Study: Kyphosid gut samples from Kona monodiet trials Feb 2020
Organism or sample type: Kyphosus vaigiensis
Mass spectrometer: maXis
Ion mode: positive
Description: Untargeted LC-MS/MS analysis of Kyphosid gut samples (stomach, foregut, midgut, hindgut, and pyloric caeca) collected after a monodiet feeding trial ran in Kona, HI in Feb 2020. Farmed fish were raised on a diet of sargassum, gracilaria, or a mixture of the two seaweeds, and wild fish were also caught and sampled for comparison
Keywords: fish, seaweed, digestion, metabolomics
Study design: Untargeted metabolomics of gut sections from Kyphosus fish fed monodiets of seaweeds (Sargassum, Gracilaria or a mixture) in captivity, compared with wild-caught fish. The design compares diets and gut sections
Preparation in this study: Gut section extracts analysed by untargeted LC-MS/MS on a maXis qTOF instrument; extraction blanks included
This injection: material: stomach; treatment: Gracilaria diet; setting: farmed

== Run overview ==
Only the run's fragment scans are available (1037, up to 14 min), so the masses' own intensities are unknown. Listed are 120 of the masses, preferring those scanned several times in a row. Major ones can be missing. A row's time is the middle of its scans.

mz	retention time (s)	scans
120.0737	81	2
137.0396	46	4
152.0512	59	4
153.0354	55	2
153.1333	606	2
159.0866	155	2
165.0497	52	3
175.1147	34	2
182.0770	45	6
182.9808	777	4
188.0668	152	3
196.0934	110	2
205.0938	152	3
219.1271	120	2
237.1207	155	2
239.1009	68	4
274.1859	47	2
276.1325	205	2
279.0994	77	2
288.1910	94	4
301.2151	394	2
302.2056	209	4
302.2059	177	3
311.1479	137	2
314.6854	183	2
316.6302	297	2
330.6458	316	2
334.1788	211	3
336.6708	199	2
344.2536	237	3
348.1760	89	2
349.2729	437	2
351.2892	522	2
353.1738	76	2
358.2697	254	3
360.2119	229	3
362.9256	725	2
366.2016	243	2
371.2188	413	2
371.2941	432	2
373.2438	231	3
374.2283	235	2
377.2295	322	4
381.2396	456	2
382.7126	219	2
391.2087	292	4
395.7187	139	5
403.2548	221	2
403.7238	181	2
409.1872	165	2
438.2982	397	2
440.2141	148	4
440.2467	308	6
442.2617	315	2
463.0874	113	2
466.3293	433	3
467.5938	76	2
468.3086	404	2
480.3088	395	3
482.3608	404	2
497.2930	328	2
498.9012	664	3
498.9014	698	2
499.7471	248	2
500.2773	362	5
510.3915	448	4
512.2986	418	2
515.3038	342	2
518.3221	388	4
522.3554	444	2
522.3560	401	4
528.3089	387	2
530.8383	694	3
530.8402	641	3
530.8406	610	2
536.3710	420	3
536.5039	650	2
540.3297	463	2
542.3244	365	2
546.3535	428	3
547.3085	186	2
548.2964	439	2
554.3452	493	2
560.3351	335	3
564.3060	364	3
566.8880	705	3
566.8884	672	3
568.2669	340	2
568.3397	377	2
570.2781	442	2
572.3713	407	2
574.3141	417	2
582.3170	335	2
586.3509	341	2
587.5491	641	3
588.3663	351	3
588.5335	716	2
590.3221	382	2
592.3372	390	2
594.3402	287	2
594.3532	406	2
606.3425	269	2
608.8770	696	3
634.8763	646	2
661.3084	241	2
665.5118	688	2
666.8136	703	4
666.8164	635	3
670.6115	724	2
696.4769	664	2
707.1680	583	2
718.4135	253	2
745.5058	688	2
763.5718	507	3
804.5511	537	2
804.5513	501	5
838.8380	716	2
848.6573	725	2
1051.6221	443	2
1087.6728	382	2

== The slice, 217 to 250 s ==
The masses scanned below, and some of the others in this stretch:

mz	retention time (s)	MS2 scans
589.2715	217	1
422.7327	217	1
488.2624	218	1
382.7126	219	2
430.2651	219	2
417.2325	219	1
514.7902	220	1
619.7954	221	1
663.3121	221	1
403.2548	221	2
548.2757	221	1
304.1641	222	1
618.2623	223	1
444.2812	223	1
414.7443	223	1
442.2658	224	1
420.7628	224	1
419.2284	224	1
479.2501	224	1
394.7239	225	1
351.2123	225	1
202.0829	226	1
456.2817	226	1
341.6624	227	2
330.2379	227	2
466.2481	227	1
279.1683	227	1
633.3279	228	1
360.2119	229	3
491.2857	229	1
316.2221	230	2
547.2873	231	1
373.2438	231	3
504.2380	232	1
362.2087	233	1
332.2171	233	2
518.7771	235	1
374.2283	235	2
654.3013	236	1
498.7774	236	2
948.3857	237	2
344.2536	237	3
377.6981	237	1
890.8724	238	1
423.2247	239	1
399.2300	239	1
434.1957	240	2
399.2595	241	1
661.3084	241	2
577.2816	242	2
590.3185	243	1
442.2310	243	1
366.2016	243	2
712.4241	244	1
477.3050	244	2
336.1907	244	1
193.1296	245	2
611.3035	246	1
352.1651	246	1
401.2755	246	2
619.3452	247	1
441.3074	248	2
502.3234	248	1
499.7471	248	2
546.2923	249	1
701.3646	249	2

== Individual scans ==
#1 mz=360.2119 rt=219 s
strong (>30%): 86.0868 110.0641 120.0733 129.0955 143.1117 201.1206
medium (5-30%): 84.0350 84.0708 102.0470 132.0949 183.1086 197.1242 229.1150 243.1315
Composition C16H30N3O6+; not identified further. This scan alone may not settle the call. Much of the strong signal is not assigned to this ion.

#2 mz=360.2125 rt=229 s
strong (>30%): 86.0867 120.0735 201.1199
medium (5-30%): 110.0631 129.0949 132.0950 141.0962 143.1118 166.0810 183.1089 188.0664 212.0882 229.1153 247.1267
Best ion formula, uncertain: C16H30N3O6+. This scan alone may not settle the call. Much of the strong signal is not assigned to this ion.

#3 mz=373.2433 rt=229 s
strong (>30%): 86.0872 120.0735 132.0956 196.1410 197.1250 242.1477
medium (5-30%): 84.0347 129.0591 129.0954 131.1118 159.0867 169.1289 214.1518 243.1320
Best ion formula, uncertain: C17H33N4O5+. This scan alone may not settle the call. Much of the strong signal is not assigned to this ion.

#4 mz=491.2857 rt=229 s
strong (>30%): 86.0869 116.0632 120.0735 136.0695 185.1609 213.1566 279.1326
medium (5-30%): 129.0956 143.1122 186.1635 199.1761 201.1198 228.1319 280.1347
Best ion formula, uncertain: C25H39N4O6+. This scan alone may not settle the call. Much of the strong signal is not assigned to this ion.

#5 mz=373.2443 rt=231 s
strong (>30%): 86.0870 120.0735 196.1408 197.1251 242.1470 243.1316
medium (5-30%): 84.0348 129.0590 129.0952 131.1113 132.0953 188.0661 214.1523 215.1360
Composition C17H33N4O5+; not identified further. This scan alone may not settle the call. Much of the strong signal is not assigned to this ion.

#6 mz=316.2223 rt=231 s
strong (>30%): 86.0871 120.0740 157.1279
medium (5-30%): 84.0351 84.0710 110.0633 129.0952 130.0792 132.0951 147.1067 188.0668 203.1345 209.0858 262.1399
Best ion formula, uncertain: C15H30N3O4+. This scan alone may not settle the call. Much of the strong signal is not assigned to this ion.

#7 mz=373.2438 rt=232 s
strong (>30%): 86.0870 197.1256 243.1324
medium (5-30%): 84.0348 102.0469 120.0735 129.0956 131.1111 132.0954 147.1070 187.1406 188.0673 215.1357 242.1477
Composition C17H33N4O5+; not identified further. This scan alone may not settle the call. Much of the strong signal is not assigned to this ion.

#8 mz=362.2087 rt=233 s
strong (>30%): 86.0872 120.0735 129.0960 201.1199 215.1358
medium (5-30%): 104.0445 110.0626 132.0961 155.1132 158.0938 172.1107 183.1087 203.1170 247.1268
Best ion formula, uncertain: C19H28N3O4+. This scan alone may not settle the call. Much of the strong signal is not assigned to this ion.

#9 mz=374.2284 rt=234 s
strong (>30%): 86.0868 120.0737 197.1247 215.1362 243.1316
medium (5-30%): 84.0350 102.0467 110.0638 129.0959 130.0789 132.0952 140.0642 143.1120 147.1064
Composition C17H32N3O6+; not identified further. This scan alone may not settle the call. Much of the strong signal is not assigned to this ion.

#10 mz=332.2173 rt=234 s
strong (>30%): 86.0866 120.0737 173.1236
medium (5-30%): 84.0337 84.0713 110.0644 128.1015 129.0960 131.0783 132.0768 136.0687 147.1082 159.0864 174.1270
Best ion formula, uncertain: C15H30N3O5+. This scan alone may not settle the call. Much of the strong signal is not assigned to this ion.

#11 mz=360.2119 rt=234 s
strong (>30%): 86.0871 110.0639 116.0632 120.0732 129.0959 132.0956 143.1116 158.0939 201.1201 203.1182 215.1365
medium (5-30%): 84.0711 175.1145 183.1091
Best ion formula, uncertain: C16H30N3O6+. This scan alone may not settle the call. Much of the strong signal is not assigned to this ion.

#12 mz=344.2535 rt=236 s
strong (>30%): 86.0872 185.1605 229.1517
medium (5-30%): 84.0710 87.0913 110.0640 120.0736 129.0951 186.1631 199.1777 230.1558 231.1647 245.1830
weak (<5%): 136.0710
Best ion formula, uncertain: C17H34N3O4+. This scan alone may not settle the call. Much of the strong signal is not assigned to this ion.

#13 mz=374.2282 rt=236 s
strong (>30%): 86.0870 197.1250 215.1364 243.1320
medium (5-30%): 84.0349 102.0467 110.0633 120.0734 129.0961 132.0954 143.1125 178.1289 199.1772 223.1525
Composition C17H32N3O6+; not identified further. This scan alone may not settle the call. Much of the strong signal is not assigned to this ion.

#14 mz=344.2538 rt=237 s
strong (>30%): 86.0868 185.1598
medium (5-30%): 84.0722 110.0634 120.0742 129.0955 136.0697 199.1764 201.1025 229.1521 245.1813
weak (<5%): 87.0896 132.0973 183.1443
Best ion formula, uncertain: C17H34N3O4+. This scan alone may not settle the call. Much of the strong signal is not assigned to this ion.

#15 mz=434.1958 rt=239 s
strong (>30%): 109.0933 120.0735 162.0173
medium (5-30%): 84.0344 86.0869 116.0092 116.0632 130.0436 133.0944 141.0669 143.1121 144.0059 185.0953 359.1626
Composition C18H32N3O7S+; not identified further. This scan alone may not settle the call.

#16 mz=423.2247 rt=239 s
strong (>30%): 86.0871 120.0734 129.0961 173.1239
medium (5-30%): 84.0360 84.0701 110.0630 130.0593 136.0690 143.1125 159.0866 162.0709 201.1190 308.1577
Best ion formula, uncertain: C20H31N4O6+. This scan alone may not settle the call. Much of the strong signal is not assigned to this ion.

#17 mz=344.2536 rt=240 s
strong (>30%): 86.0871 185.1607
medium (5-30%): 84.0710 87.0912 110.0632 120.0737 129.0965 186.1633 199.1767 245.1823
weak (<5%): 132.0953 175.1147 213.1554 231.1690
Composition C17H34N3O4+; not identified further. This scan alone may not settle the call. Much of the strong signal is not assigned to this ion.

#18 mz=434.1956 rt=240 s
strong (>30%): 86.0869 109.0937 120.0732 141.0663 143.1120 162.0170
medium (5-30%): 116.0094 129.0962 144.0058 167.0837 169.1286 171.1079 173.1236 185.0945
Composition C18H32N3O7S+; not identified further. This scan alone may not settle the call.

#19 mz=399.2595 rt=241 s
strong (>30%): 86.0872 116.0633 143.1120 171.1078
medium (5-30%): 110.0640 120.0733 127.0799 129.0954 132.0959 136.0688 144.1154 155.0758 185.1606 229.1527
Best ion formula, uncertain: C19H35N4O5+. This scan alone may not settle the call. Much of the strong signal is not assigned to this ion.

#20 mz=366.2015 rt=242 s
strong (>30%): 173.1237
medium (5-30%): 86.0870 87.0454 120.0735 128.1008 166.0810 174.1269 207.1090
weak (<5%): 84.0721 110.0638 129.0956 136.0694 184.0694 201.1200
Best ion formula, uncertain: C18H28N3O5+. This scan alone may not settle the call. Much of the strong signal is not assigned to this ion.

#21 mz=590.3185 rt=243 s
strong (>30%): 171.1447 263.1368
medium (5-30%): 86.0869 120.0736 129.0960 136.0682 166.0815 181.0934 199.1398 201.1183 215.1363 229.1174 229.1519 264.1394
Best ion formula, uncertain: C29H44N5O8+. Estimated probability 0.52.
Fragment ions: 166.0815 C4H12N3O4+; 229.1174 C10H17N2O4+; 263.1368 C14H19N2O3+

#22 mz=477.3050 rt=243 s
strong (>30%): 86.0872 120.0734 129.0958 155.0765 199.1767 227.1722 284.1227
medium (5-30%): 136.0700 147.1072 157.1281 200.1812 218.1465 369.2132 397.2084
Best ion formula, uncertain: C23H42N4NaO5+. This ion alone may not settle the call.

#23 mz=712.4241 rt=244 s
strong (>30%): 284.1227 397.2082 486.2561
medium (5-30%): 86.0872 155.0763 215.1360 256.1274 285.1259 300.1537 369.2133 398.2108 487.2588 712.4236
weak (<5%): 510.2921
Likely formula C33H57N7O10 ([M+H]+, ion C33H58N7O10+).

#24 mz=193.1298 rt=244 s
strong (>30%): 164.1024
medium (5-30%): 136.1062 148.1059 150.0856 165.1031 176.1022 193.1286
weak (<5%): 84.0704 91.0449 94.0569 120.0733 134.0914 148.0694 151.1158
Precursor loses NH3 to 176.1022. Formula candidates: C6H17N4O3+, score 0.45. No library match.

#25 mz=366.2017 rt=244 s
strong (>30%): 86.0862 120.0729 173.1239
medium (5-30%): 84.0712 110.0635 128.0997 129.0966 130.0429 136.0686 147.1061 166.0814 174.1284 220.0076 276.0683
Best ion formula, uncertain: C18H28N3O5+. This scan alone may not settle the call. Much of the strong signal is not assigned to this ion.

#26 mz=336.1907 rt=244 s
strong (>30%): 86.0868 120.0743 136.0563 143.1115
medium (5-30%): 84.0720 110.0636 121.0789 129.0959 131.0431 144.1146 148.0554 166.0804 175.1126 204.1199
Best ion formula, uncertain: C17H26N3O4+. This scan alone may not settle the call. Much of the strong signal is not assigned to this ion.

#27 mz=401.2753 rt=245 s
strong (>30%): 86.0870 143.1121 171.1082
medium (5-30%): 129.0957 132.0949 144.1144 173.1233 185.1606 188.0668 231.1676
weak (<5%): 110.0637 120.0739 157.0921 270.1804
Composition C19H37N4O5+; not identified further. This scan alone may not settle the call. Much of the strong signal is not assigned to this ion.

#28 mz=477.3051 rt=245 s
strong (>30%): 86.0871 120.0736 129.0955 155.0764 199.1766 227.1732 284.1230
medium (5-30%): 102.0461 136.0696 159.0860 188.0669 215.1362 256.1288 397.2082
Best ion formula, uncertain: C23H42N4NaO5+. This ion alone may not settle the call.

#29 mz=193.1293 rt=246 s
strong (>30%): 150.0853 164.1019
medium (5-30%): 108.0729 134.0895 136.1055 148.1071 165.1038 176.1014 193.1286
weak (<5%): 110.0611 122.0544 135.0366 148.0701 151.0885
Precursor loses NH3 to 176.1014. Fragments with one fitting formula: 148.1071 C5H14N3O2+. Formula: undetermined. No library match.

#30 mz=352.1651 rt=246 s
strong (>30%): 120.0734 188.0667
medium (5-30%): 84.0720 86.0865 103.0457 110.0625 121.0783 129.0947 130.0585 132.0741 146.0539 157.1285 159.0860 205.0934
Best ion formula, uncertain: C20H22N3O3+. This scan alone may not settle the call. Much of the strong signal is not assigned to this ion.

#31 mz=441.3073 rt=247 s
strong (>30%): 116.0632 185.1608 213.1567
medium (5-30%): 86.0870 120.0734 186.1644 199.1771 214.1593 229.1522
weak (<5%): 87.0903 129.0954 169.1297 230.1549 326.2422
Composition C22H41N4O5+; not identified further. This scan alone may not settle the call. Much of the strong signal is not assigned to this ion.

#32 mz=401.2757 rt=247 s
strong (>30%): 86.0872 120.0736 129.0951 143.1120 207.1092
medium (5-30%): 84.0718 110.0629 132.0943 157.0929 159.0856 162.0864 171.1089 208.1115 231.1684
Composition C19H37N4O5+; not identified further. This scan alone may not settle the call. Much of the strong signal is not assigned to this ion.

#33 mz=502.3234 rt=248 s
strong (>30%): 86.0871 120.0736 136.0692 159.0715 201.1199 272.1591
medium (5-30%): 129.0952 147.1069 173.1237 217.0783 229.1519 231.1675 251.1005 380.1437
Composition C23H44N5O7+; not identified further. This scan alone may not settle the call.

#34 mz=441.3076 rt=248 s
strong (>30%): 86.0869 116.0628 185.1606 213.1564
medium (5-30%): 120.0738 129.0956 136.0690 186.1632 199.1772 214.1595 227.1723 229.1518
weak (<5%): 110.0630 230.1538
Composition C22H41N4O5+; not identified further. This scan alone may not settle the call. Much of the strong signal is not assigned to this ion.

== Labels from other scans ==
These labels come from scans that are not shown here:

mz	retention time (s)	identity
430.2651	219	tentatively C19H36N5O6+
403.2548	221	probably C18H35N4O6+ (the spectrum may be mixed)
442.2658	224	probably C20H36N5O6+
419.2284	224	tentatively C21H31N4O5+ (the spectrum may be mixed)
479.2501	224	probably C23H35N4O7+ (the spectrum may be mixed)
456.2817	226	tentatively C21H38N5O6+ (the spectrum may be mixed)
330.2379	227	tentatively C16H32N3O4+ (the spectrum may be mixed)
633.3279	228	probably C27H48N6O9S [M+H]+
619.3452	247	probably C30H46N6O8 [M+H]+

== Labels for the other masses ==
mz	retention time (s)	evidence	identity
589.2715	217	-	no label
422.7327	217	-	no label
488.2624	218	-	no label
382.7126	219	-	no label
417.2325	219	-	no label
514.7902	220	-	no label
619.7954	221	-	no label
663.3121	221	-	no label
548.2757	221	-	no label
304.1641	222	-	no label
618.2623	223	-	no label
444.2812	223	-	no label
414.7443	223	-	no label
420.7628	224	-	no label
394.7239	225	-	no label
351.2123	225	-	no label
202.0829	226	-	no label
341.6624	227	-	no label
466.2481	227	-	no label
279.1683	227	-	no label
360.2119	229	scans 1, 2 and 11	probably C16H30N3O6+ (the spectrum may be mixed)
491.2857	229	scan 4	tentatively C25H39N4O6+ (the spectrum may be mixed)
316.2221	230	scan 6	tentatively C15H30N3O4+ (the spectrum may be mixed)
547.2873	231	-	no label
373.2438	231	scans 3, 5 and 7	tentatively C17H33N4O5+ (the spectrum may be mixed)
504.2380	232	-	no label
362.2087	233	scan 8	tentatively C19H28N3O4+ (the spectrum may be mixed)
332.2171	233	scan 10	tentatively C15H30N3O5+ (the spectrum may be mixed)
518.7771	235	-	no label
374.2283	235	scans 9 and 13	probably C17H32N3O6+ (the spectrum may be mixed)
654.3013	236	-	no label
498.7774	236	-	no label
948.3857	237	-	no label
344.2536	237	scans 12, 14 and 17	tentatively C17H34N3O4+ (the spectrum may be mixed)
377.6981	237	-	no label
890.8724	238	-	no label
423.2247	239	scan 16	tentatively C20H31N4O6+ (the spectrum may be mixed)
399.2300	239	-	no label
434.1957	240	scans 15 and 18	probably C18H32N3O7S+
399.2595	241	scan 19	tentatively C19H35N4O5+ (the spectrum may be mixed)
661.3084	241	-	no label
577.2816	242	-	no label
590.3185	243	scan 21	tentatively C29H44N5O8+
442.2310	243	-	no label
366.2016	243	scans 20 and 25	tentatively C18H28N3O5+ (the spectrum may be mixed)
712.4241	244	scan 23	probably C33H57N7O10 [M+H]+
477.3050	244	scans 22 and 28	tentatively C23H42N4NaO5+
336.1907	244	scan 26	tentatively C17H26N3O4+ (the spectrum may be mixed)
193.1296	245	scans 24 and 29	no label
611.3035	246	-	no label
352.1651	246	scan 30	tentatively C20H22N3O3+ (the spectrum may be mixed)
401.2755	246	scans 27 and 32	probably C19H37N4O5+ (the spectrum may be mixed)
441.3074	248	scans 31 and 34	probably C22H41N4O5+ (the spectrum may be mixed)
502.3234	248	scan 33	probably C23H44N5O7+
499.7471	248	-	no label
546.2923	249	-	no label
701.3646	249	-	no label